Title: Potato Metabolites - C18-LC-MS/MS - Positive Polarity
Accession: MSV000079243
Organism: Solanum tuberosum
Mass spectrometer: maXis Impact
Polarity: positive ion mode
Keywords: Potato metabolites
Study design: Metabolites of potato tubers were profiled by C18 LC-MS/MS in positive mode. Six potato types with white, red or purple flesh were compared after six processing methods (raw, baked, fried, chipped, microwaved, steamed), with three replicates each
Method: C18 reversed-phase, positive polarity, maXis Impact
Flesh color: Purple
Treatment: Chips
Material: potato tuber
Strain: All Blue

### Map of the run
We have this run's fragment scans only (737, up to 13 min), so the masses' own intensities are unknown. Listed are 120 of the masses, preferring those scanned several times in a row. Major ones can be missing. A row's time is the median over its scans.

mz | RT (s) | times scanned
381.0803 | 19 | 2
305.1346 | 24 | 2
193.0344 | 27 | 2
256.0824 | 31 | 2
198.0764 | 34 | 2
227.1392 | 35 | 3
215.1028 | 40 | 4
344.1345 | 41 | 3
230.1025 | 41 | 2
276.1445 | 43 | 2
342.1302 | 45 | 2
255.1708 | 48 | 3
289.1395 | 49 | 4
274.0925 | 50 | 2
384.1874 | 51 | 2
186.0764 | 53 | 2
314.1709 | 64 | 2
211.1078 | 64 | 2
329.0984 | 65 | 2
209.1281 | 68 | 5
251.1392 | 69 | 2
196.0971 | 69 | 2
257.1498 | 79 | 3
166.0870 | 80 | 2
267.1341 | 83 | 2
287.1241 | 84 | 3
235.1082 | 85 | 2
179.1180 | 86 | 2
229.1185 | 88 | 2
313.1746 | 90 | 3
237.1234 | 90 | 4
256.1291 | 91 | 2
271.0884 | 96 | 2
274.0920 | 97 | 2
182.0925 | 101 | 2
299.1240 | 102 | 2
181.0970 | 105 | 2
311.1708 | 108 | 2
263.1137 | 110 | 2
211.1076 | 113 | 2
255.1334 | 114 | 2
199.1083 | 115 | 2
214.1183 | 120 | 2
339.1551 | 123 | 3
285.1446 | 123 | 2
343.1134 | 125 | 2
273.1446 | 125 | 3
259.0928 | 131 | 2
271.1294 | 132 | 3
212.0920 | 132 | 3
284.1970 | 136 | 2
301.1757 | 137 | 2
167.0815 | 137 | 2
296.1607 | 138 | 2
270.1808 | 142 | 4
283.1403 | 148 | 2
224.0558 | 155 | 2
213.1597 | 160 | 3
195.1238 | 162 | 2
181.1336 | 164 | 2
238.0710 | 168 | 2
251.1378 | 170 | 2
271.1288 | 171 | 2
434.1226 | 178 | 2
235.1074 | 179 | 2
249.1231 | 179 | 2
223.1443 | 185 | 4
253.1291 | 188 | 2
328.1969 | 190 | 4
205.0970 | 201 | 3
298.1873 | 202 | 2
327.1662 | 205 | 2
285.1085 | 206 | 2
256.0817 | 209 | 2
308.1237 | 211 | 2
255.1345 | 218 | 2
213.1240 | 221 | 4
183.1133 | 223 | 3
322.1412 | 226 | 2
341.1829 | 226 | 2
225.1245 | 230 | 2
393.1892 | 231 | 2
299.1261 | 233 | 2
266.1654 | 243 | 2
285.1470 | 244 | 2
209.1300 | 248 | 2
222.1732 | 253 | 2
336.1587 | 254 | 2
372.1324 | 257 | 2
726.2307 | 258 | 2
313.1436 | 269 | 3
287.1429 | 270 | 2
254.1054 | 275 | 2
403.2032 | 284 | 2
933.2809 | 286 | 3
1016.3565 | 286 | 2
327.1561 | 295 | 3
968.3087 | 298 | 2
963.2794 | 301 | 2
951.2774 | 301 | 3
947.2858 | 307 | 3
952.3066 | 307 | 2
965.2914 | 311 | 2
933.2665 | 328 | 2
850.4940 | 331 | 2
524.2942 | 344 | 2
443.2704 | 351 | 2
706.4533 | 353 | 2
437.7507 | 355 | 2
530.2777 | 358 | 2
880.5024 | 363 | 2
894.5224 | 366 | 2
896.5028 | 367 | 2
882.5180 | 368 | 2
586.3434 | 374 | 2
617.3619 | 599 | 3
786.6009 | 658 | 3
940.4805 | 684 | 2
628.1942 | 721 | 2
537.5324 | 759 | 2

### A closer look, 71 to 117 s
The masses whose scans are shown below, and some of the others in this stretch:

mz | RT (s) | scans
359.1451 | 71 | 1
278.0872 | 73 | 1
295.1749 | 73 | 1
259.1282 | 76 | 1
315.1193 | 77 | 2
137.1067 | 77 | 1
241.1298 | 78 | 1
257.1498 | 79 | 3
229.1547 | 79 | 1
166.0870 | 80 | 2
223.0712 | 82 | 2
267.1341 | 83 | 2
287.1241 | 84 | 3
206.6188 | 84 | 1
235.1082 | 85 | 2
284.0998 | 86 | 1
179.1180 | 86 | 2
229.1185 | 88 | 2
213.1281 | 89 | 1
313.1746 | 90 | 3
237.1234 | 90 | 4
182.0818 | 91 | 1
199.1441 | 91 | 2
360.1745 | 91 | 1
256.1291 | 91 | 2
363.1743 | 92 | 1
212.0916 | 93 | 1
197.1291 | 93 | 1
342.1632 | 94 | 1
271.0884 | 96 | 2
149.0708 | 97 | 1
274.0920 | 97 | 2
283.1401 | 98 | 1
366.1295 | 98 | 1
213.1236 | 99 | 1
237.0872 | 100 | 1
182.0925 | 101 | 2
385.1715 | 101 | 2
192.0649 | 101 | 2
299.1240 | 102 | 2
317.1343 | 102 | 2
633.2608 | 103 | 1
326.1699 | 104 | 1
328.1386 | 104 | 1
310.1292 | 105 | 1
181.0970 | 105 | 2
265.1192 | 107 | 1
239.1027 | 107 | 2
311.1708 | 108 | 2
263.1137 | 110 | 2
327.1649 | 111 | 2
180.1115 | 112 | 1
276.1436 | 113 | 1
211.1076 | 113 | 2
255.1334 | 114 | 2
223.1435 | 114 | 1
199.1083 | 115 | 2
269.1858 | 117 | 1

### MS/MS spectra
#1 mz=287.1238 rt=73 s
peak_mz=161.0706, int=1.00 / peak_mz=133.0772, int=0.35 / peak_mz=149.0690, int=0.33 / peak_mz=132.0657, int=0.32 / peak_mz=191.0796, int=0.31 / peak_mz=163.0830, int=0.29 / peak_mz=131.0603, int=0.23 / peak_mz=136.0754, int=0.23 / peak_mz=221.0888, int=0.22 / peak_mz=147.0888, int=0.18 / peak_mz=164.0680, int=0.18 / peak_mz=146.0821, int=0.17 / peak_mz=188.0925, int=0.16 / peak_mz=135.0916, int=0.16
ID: C12H19N2O6+; most likely C12H18N2O6 as [M+H]+. No structure assigned. This scan alone may not settle the call.
Fragment ions: 188.0925: C8H14NO4+ | 161.0706: C9H9N2O+ | 146.0821: C6H12NO3+ | 136.0754: C8H10NO+ | 135.0916: C8H11N2+ | 133.0772: C8H9N2+ | 132.0657: C5H10NO3+ | 131.0603: C8H7N2+

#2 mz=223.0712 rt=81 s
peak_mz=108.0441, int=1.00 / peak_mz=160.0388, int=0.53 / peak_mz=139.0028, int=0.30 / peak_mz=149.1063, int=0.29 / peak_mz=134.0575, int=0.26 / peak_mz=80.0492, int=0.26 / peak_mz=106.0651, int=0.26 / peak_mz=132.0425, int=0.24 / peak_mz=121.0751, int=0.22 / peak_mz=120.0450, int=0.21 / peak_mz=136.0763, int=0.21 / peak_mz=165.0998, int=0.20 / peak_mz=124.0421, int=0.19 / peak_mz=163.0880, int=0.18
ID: C10H11N2O4+; most likely C10H10N2O4 as [M+H]+. No structure assigned.
Structure candidates for C10H10N2O4 [M+H]+, most likely first: O=Cc1cc2n(c1)C(C(=O)O)CC(=O)NC2 (0.10) | O=Cc1ccc(CO)n1C1CC(=O)NC1=O (0.03) | not listed (0.87)
Fragment ions: 160.0388: C9H6NO2+ | 136.0763: C8H10NO+ | 121.0751: C7H9N2+ | 120.0450: C7H6NO+ | 108.0441: C6H6NO+ | 106.0651: C7H8N+ | 80.0492: C5H6N+

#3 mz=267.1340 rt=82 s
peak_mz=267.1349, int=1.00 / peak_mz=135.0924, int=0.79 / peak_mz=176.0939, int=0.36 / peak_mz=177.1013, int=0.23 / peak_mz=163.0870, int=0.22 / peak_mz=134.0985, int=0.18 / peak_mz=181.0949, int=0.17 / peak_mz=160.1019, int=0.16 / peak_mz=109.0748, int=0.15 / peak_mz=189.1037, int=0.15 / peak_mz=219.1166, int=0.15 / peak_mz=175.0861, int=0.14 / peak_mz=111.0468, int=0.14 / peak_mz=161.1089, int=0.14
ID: Ion formula probably C13H19N2O4+.

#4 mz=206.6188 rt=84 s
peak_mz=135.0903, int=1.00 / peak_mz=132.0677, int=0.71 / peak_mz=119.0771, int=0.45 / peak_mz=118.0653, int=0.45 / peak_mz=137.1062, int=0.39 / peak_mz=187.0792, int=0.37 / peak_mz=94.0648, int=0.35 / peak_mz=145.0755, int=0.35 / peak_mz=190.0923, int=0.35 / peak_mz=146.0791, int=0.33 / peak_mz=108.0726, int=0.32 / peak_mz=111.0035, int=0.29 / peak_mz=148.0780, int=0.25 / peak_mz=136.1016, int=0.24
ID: No confident match or formula.

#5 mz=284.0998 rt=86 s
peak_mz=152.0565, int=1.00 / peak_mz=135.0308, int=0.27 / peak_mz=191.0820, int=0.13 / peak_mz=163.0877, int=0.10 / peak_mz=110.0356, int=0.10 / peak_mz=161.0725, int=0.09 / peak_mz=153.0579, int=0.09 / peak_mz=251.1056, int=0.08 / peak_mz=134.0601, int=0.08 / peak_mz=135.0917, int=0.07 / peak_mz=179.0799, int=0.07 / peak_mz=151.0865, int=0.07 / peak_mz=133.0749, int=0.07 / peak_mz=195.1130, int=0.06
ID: C10H14N5O5+; most likely C10H13N5O5 as [M+H]+. No structure assigned.
Structure candidates for C10H13N5O5 [M+H]+, most likely first: Guanosine, Nc1nc2c(ncn2C2OC(CO)C(O)C2O)c(=O)[nH]1 (0.16) | Nc1nc2c(ncn2C2(O)COC(CO)C2O)c(=O)[nH]1 (0.04) | Crotonoside, Nc1nc(O)nc2c1ncn2C1OC(CO)C(O)C1O (0.03) | not listed (0.77)
Fragment ions: 163.0877: C9H11N2O+ | 152.0565: C5H6N5O+ | 151.0865: C8H11N2O+ | 135.0917: C8H11N2+ | 135.0308: C5H3N4O+ | 134.0601: C8H8NO+ | 133.0749: C8H9N2+ | 110.0356: C4H4N3O+

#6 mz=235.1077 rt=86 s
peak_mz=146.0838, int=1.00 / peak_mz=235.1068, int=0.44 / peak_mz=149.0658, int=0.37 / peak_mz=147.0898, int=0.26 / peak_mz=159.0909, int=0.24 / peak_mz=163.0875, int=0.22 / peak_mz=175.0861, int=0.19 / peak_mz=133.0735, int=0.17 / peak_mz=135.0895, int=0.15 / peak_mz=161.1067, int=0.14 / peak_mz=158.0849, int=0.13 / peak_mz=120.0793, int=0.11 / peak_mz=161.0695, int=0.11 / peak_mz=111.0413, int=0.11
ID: Composition C12H15N2O3+; not identified further.
Fragment ions: 235.1068: C12H15N2O3+ precursor | 175.0861: C10H11N2O+ | 163.0875: C9H11N2O+ | 161.1067: C10H13N2+ | 159.0909: C10H11N2+ | 158.0849: C10H10N2+• | 146.0838: C9H10N2+•

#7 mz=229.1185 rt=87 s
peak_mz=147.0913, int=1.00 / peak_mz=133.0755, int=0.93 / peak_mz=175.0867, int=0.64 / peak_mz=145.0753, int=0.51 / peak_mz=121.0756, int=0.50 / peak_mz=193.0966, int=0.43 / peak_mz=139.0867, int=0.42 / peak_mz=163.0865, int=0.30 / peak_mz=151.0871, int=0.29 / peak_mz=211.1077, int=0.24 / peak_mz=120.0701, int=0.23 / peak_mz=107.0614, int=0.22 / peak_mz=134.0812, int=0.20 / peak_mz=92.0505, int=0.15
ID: C10H17N2O4+; most likely C10H16N2O4 as [M+H]+. No structure assigned.
Fragment ions: 211.1077: C10H15N2O3+ | 193.0966: C10H13N2O2+ | 175.0867: C10H11N2O+ | 163.0865: C9H11N2O+ | 151.0871: C8H11N2O+ | 147.0913: C9H11N2+ | 145.0753: C9H9N2+ | 139.0867: C7H11N2O+ | 133.0755: C8H9N2+ | 121.0756: C7H9N2+ | 107.0614: C6H7N2+ | 92.0505: C6H6N+

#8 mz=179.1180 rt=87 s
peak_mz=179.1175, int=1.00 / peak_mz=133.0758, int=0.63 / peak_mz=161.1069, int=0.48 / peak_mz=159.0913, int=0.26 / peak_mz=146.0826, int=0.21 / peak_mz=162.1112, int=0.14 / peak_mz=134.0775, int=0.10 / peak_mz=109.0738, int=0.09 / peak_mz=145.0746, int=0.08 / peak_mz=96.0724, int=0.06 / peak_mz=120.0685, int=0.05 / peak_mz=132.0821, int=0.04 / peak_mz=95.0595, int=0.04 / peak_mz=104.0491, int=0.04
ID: Composition C10H15N2O+; not identified further.
Fragment ions: 179.1175: C10H15N2O+ precursor | 161.1069: C10H13N2+ | 146.0826: C9H10N2+• | 133.0758: C8H9N2+ | 104.0491: C7H6N+ | 95.0595: C5H7N2+

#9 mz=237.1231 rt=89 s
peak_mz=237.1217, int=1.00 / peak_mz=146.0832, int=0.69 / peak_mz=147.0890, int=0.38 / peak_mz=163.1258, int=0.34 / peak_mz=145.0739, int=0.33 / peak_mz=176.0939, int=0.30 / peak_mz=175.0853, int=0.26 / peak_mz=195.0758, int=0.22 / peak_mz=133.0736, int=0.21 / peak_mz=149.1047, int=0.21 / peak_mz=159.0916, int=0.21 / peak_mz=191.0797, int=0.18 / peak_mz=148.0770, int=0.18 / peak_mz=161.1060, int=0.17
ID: C12H17N2O3+; most likely C12H16N2O3 as [M+H]+. No structure assigned.
Fragment ions: 237.1217: C12H17N2O3+ precursor | 195.0758: C9H11N2O3+ | 176.0939: C10H12N2O+• | 175.0853: C10H11N2O+ | 161.1060: C10H13N2+ | 159.0916: C10H11N2+ | 146.0832: C9H10N2+•

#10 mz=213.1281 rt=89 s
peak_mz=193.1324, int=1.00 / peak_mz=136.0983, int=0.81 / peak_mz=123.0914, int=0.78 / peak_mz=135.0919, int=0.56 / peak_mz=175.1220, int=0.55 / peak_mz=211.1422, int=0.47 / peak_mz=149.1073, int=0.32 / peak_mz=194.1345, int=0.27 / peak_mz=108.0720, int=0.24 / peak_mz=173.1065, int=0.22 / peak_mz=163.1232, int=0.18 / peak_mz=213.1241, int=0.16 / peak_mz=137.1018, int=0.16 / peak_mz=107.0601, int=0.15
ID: Not annotated.

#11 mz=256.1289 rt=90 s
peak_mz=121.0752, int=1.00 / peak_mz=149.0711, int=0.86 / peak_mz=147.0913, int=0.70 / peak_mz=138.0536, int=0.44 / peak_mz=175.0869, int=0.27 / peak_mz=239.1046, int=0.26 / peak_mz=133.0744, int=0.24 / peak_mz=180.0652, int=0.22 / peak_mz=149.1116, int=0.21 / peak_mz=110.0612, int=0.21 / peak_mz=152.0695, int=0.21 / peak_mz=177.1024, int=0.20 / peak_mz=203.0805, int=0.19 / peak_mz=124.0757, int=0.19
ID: Composition C11H18N3O4+; not identified further.
Fragment ions: 203.0805: C11H11N2O2+ | 180.0652: C9H10NO3+ | 177.1024: C10H13N2O+ | 175.0869: C10H11N2O+ | 152.0695: C8H10NO2+ | 149.0711: C8H9N2O+ | 147.0913: C9H11N2+ | 138.0536: C7H8NO2+ | 124.0757: C7H10NO+ | 121.0752: C7H9N2+ | 110.0612: C6H8NO+

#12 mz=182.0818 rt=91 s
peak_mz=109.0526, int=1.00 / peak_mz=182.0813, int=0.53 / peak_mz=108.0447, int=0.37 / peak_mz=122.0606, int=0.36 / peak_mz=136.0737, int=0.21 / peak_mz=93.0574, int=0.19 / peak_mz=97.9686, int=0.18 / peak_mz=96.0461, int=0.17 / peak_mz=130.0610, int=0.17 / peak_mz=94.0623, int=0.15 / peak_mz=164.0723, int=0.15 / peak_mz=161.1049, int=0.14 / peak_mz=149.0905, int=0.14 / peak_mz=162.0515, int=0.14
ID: C9H12NO3+; most likely C9H11NO3 as [M+H]+. No structure assigned.

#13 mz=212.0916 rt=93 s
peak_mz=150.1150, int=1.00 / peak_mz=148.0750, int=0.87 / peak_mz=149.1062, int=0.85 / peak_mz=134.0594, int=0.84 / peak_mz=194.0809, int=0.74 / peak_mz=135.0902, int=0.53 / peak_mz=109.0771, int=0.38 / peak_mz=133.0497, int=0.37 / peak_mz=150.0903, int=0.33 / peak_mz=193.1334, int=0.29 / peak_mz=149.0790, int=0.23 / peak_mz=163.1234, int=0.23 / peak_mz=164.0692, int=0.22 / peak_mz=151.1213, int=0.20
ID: C10H14NO4+; most likely C10H13NO4 as [M+H]+. No structure assigned.

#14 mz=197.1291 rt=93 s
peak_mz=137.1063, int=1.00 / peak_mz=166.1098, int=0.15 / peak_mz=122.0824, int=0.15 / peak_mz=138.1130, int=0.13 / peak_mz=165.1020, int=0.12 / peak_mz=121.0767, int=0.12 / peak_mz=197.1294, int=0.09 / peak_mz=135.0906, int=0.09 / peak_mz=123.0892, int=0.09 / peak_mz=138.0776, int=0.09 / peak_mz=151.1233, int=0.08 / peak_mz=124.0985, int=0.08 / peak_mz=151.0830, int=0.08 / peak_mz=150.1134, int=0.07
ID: C10H17N2O2+; most likely C10H16N2O2 as [M+H]+. No structure assigned.
Fragment ions: 197.1294: C10H17N2O2+ precursor | 166.1098: C9H14N2O+• | 165.1020: C9H13N2O+ | 151.1233: C9H15N2+ | 137.1063: C8H13N2+ | 135.0906: C8H11N2+ | 121.0767: C7H9N2+

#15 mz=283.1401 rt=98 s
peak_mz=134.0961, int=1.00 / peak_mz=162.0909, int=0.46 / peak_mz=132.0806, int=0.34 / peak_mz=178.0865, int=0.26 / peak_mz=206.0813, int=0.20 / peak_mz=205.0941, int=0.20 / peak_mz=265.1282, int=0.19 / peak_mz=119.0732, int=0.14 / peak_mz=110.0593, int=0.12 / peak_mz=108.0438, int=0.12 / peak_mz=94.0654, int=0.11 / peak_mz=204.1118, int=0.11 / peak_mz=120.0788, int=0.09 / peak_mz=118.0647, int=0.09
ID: C12H19N4O4+; most likely C12H18N4O4 as [M+H]+. No structure assigned.
Fragment ions: 265.1282: C12H17N4O3+ | 206.0813: C11H12NO3+ | 205.0941: C6H13N4O4+ | 204.1118: C11H14N3O+ | 178.0865: C10H12NO2+ | 162.0909: C10H12NO+ | 134.0961: C9H12N+ | 132.0806: C9H10N+ | 119.0732: C8H9N+• | 118.0647: C8H8N+ | 110.0593: C6H8NO+ | 108.0438: C6H6NO+ | 94.0654: C6H8N+

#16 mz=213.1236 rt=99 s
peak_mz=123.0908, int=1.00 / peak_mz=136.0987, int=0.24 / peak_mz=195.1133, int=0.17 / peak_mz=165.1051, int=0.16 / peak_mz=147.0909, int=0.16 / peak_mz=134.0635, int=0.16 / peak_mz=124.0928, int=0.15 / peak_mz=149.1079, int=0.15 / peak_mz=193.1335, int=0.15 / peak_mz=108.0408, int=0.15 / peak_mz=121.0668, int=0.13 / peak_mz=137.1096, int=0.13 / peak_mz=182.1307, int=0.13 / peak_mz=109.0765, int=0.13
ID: C10H17N2O3+; most likely C10H16N2O3 as [M+H]+. No structure assigned.
Fragment ions: 195.1133: C10H15N2O2+ | 149.1079: C9H13N2+ | 147.0909: C9H11N2+ | 136.0987: C8H12N2+• | 123.0908: C7H11N2+ | 109.0765: C6H9N2+

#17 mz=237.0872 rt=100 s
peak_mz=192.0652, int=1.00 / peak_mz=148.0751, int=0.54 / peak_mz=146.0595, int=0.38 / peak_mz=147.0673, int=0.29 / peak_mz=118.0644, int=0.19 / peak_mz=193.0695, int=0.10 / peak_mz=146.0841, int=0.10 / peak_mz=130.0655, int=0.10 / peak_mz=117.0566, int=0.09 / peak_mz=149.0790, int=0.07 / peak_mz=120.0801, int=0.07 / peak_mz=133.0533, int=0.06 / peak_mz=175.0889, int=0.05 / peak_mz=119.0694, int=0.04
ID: C11H13N2O4+; most likely C11H12N2O4 as [M+H]+. No structure assigned.
Fragment ions: 192.0652: C10H10NO3+ | 148.0751: C9H10NO+ | 147.0673: C9H9NO+• | 146.0841: C9H10N2+• | 146.0595: C9H8NO+ | 130.0655: C9H8N+ | 120.0801: C8H10N+ | 118.0644: C8H8N+

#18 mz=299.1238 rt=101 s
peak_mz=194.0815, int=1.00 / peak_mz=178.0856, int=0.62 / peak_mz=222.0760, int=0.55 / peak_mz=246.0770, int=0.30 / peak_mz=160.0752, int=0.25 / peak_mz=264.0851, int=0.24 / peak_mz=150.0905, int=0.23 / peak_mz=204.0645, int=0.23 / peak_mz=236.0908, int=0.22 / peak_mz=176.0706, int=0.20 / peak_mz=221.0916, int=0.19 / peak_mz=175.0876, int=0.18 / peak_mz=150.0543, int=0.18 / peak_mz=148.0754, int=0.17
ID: Ion formula probably C13H19N2O6+.
Fragment ions: 264.0851: C13H14NO5+ | 246.0770: C13H12NO4+ | 236.0908: C12H14NO4+ | 222.0760: C11H12NO4+ | 221.0916: C11H13N2O3+ | 204.0645: C11H10NO3+ | 194.0815: C10H12NO3+ | 178.0856: C10H12NO2+ | 176.0706: C10H10NO2+ | 175.0876: C10H11N2O+ | 160.0752: C10H10NO+ | 150.0905: C9H12NO+ | 150.0543: C8H8NO2+ | 148.0754: C9H10NO+

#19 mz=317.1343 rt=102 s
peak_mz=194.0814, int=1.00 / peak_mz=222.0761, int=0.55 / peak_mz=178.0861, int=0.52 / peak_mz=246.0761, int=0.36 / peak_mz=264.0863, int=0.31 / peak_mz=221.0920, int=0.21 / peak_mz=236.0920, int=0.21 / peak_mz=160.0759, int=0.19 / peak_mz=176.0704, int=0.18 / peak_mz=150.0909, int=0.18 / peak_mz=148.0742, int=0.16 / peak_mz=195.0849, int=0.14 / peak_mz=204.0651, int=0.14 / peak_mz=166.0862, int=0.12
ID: Ion formula probably C13H21N2O7+.
Fragment ions: 264.0863: C13H14NO5+ | 246.0761: C13H12NO4+ | 236.0920: C12H14NO4+ | 222.0761: C11H12NO4+ | 221.0920: C11H13N2O3+ | 204.0651: C11H10NO3+ | 194.0814: C10H12NO3+ | 178.0861: C10H12NO2+ | 176.0704: C10H10NO2+ | 166.0862: C9H12NO2+ | 160.0759: C10H10NO+ | 150.0909: C9H12NO+

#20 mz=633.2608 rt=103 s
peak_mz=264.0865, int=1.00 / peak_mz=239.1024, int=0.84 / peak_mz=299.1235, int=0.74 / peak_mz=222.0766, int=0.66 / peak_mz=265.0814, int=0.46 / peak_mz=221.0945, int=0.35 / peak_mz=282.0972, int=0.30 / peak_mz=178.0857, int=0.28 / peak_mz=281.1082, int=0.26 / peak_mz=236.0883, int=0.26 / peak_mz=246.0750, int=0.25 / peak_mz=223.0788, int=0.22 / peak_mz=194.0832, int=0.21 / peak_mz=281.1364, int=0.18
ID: Ion formula probably C26H41N4O14+.
Fragment ions: 299.1235: C13H19N2O6+ | 282.0972: C13H16NO6+ | 265.0814: C12H13N2O5+ | 264.0865: C13H14NO5+ | 246.0750: C13H12NO4+ | 239.1024: C11H15N2O4+ | 236.0883: C7H14N3O6+ | 222.0766: C11H12NO4+ | 194.0832: C13H10N2+• | 178.0857: C10H12NO2+

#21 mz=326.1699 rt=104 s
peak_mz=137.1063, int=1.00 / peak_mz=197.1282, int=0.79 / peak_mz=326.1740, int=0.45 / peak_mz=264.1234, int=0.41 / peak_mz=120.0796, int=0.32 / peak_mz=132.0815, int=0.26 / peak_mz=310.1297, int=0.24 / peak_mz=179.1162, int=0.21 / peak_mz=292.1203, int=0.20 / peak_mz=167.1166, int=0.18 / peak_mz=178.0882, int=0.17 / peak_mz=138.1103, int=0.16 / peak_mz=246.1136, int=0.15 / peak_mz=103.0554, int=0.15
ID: Mass differences fit C5H7NO3 to 197.1282. Fragments with one fitting formula: 132.0815 C9H10N+, 103.0554 C8H7+.

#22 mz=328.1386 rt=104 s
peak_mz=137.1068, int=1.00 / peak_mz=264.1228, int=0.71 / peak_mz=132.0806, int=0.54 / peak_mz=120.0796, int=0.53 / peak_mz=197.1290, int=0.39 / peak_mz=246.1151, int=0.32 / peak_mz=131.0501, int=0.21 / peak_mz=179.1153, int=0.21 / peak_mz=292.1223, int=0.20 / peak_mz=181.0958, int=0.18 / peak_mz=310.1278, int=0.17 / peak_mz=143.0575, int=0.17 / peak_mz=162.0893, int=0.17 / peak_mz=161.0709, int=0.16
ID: Ion formula probably C15H22NO7+. This scan alone may not settle the call.

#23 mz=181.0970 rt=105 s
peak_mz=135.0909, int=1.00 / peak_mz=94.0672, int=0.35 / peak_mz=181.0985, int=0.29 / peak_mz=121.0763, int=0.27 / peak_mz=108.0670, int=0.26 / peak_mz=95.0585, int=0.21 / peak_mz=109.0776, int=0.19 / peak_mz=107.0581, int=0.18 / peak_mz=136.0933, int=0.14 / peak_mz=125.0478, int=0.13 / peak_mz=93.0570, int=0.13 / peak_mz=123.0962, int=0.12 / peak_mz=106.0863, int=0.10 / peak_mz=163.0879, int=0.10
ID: Composition C9H13N2O2+; not identified further. This scan alone may not settle the call.
Fragment ions: 181.0985: C9H13N2O2+ precursor | 135.0909: C8H11N2+ | 125.0478: C6H7NO2+• | 121.0763: C7H9N2+ | 108.0670: C6H8N2+• | 93.0570: C6H7N+•

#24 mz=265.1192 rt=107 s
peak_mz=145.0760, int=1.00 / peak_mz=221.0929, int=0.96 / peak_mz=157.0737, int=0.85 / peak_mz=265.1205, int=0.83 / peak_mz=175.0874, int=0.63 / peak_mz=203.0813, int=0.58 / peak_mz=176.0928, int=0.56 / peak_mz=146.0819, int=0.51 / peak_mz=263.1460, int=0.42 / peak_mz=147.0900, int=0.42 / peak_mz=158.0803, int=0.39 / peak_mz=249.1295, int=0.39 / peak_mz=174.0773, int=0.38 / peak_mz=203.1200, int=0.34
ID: Formula candidates: C13H17N2O4+, score 0.73. The first would be C13H16N2O4 as [M+H]+. Assuming C13H17N2O4+: fragments: 221.0929 C11H13N2O3+, 203.0813 C11H11N2O2+, 176.0928 C7H14NO4+, 175.0874 C10H11N2O+, 174.0773 C7H12NO4+, 158.0803 C7H12NO3+, 146.0819 C6H12NO3+, 145.0760 C9H9N2+.

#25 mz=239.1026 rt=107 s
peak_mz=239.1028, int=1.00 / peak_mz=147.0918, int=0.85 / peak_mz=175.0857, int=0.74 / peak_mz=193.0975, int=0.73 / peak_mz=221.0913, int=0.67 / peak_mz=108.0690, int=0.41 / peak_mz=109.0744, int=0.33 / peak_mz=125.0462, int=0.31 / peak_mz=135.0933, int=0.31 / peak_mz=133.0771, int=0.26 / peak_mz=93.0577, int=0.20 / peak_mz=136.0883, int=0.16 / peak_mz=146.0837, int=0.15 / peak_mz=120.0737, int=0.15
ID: C11H15N2O4+; most likely C11H14N2O4 as [M+H]+. No structure assigned.
Fragment ions: 239.1028: C11H15N2O4+ precursor | 221.0913: C11H13N2O3+ | 193.0975: C10H13N2O2+ | 175.0857: C10H11N2O+ | 147.0918: C9H11N2+ | 146.0837: C9H10N2+• | 136.0883: C9H12O+• | 133.0771: C8H9N2+ | 125.0462: C6H7NO2+• | 108.0690: C6H8N2+• | 93.0577: C6H7N+•

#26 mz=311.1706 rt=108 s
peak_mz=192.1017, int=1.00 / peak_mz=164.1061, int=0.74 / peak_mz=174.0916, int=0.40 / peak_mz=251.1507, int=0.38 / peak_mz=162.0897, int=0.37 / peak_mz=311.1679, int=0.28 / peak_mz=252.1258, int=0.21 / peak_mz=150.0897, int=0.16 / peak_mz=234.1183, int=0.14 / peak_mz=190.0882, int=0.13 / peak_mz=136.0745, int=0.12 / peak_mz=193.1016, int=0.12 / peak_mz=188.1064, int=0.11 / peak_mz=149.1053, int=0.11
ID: Mass differences fit C2H4O2 to 251.1507. Formula candidates: C14H23N4O4+, score 0.54. The first would be C14H22N4O4 as [M+H]+. Assuming C14H23N4O4+: assigned product ions: 251.1507 C12H19N4O2+, 192.1017 C11H14NO2+, 188.1064 C12H14NO+, 174.0916 C11H12NO+, 164.1061 C10H14NO+.

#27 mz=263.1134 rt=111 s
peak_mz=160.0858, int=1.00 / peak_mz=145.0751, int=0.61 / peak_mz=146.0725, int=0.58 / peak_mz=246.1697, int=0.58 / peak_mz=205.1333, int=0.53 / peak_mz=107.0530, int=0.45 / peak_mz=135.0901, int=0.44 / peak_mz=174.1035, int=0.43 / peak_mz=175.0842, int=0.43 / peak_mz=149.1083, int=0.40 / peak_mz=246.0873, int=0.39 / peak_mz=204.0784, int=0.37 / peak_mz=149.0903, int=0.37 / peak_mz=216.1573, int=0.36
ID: Mass differences fit NH3 to 246.0873. Formula candidates: C12H15N4O3+, score 0.69. The first would be C12H14N4O3 as [M+H]+. Assuming C12H15N4O3+: peaks explained: 246.0873 C12H12N3O3+, 174.1035 C10H12N3+, 160.0858 C9H10N3+, 149.1083 C9H13N2+, 145.0751 C9H9N2+.

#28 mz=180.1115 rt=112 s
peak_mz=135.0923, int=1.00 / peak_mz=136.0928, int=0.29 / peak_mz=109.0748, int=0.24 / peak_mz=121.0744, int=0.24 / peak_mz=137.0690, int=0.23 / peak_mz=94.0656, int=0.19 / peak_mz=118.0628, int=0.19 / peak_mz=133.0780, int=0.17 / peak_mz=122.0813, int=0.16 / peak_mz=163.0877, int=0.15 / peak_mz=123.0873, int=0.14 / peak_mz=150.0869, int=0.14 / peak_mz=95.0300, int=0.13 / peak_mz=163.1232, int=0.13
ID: Ion formula probably C9H14N3O+. This spectrum alone may not be enough to confirm it.

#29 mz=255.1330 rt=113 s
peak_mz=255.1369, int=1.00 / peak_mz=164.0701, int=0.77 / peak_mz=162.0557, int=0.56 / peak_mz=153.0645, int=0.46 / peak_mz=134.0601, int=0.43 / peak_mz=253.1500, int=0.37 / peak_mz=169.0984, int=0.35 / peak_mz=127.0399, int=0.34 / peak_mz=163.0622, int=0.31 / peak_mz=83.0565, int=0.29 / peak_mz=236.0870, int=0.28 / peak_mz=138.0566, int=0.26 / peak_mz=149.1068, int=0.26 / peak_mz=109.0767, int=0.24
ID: Mass differences fit C3H9NO2 to 164.0701. Fragments with one fitting formula: 149.1068 C9H13N2+, 109.0767 C6H9N2+. Formula candidates: C12H19N2O4+, score 0.09.

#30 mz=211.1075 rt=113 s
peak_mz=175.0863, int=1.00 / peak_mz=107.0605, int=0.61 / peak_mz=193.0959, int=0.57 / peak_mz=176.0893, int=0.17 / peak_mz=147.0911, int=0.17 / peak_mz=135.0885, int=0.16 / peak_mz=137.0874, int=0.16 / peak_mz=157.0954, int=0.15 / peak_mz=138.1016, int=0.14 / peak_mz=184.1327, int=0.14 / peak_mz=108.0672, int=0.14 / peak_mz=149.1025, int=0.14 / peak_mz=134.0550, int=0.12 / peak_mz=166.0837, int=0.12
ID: C10H15N2O3+; most likely C10H14N2O3 as [M+H]+. No structure assigned.
Fragment ions: 193.0959: C10H13N2O2+ | 175.0863: C10H11N2O+ | 147.0911: C9H11N2+ | 108.0672: C6H8N2+• | 107.0605: C6H7N2+

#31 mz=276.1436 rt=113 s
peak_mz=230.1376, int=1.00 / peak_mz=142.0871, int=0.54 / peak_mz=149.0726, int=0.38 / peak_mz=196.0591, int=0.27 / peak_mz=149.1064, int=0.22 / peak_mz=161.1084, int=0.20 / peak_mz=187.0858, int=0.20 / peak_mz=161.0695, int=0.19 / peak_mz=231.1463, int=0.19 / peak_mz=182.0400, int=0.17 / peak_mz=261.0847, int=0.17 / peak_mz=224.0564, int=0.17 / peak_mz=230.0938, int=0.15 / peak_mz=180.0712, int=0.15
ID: Mass differences fit CH2O2 to 230.1376. Fragments with one fitting formula: 142.0871 C7H12NO2+.

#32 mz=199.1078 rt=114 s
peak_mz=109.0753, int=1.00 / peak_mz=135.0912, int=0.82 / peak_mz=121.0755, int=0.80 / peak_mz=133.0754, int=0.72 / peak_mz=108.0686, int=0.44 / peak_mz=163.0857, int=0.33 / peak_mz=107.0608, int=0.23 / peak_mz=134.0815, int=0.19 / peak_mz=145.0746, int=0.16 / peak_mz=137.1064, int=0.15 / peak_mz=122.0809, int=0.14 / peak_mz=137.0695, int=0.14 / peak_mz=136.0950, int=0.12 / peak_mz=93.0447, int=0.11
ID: Composition C9H15N2O3+; not identified further. Class: Diazines.
Fragment ions: 163.0857: C9H11N2O+ | 137.1064: C8H13N2+ | 135.0912: C8H11N2+ | 133.0754: C8H9N2+ | 121.0755: C7H9N2+ | 109.0753: C6H9N2+ | 108.0686: C6H8N2+• | 107.0608: C6H7N2+ | 93.0447: C5H5N2+

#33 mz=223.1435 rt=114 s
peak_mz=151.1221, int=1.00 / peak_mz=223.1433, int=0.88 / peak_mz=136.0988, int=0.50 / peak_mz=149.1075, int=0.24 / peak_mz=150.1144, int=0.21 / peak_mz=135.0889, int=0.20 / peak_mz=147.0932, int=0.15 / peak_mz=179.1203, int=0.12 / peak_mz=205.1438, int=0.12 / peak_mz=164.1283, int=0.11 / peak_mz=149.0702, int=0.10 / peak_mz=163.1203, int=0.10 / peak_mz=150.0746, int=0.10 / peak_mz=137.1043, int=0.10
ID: Ion formula probably C12H19N2O2+.
Fragment ions: 223.1433: C12H19N2O2+ precursor | 151.1221: C9H15N2+ | 150.1144: C9H14N2+• | 149.1075: C9H13N2+ | 149.0702: C8H9N2O+ | 136.0988: C8H12N2+•

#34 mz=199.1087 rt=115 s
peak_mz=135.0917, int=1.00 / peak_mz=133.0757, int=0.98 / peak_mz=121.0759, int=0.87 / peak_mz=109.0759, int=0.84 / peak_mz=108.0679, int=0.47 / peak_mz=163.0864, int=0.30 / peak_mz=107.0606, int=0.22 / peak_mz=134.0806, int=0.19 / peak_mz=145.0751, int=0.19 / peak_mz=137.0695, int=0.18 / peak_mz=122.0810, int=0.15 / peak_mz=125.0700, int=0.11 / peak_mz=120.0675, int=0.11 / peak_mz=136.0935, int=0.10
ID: C9H15N2O3+; most likely C9H14N2O3 as [M+H]+. No structure assigned.
Structure candidates for C9H14N2O3 [M+H]+, most likely first: 2-Methyl-3-(2',3',4'-trihydroxybutyl)pyrazine, Cc1nccnc1CC(O)C(O)CO (0.36) | 4-(6-methylpyrazin-2-yl)butane-1,2,3-triol, Cc1cncc(CC(O)C(O)CO)n1 (0.17) | not listed (0.47)
Fragment ions: 163.0864: C9H11N2O+ | 145.0751: C9H9N2+ | 135.0917: C8H11N2+ | 133.0757: C8H9N2+ | 125.0700: C6H9N2O+ | 121.0759: C7H9N2+ | 120.0675: C7H8N2+• | 109.0759: C6H9N2+ | 108.0679: C6H8N2+• | 107.0606: C6H7N2+

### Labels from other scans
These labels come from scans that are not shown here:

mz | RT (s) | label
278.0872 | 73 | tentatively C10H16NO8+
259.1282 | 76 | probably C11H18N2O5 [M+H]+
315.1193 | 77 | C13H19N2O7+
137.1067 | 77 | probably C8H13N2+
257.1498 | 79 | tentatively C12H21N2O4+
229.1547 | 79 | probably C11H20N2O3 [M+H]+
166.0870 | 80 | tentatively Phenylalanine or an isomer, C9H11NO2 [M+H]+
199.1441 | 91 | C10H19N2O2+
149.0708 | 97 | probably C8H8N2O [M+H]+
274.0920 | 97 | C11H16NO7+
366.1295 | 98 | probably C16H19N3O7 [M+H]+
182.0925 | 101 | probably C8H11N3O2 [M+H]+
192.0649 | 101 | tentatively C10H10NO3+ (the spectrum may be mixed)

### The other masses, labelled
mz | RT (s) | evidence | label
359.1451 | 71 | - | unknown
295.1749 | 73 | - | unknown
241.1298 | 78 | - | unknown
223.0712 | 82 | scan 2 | probably C10H10N2O4 [M+H]+
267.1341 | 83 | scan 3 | tentatively C13H19N2O4+
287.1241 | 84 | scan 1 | probably C12H18N2O6 [M+H]+
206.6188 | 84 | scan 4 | unknown
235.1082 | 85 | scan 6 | C12H15N2O3+
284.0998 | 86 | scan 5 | probably C10H13N5O5 [M+H]+
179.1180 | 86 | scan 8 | C10H15N2O+
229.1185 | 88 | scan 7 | probably C10H16N2O4 [M+H]+
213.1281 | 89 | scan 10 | unknown
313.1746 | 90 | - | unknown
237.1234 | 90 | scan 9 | probably C12H16N2O3 [M+H]+
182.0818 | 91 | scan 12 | probably C9H11NO3 [M+H]+
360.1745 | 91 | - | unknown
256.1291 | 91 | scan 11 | C11H18N3O4+
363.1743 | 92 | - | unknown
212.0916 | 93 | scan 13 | probably C10H13NO4 [M+H]+
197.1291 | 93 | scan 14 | probably C10H16N2O2 [M+H]+
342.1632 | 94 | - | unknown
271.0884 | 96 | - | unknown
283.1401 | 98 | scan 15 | probably C12H18N4O4 [M+H]+
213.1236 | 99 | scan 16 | probably C10H16N2O3 [M+H]+
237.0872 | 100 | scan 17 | probably C11H12N2O4 [M+H]+
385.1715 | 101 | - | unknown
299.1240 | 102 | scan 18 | tentatively C13H19N2O6+
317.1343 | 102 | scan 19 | tentatively C13H21N2O7+
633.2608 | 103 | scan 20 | tentatively C26H41N4O14+
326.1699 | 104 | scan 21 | unknown
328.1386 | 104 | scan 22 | tentatively C15H22NO7+
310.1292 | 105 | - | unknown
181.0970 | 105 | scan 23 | probably C9H13N2O2+
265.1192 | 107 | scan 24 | unknown
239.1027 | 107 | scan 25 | probably C11H14N2O4 [M+H]+
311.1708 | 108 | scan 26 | unknown
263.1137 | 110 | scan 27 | unknown
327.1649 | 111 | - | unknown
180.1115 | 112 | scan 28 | tentatively C9H14N3O+
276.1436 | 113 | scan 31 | unknown
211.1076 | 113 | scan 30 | probably C10H14N2O3 [M+H]+
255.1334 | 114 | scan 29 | unknown
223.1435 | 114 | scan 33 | tentatively C12H19N2O2+
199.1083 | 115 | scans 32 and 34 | probably C9H14N2O3 [M+H]+
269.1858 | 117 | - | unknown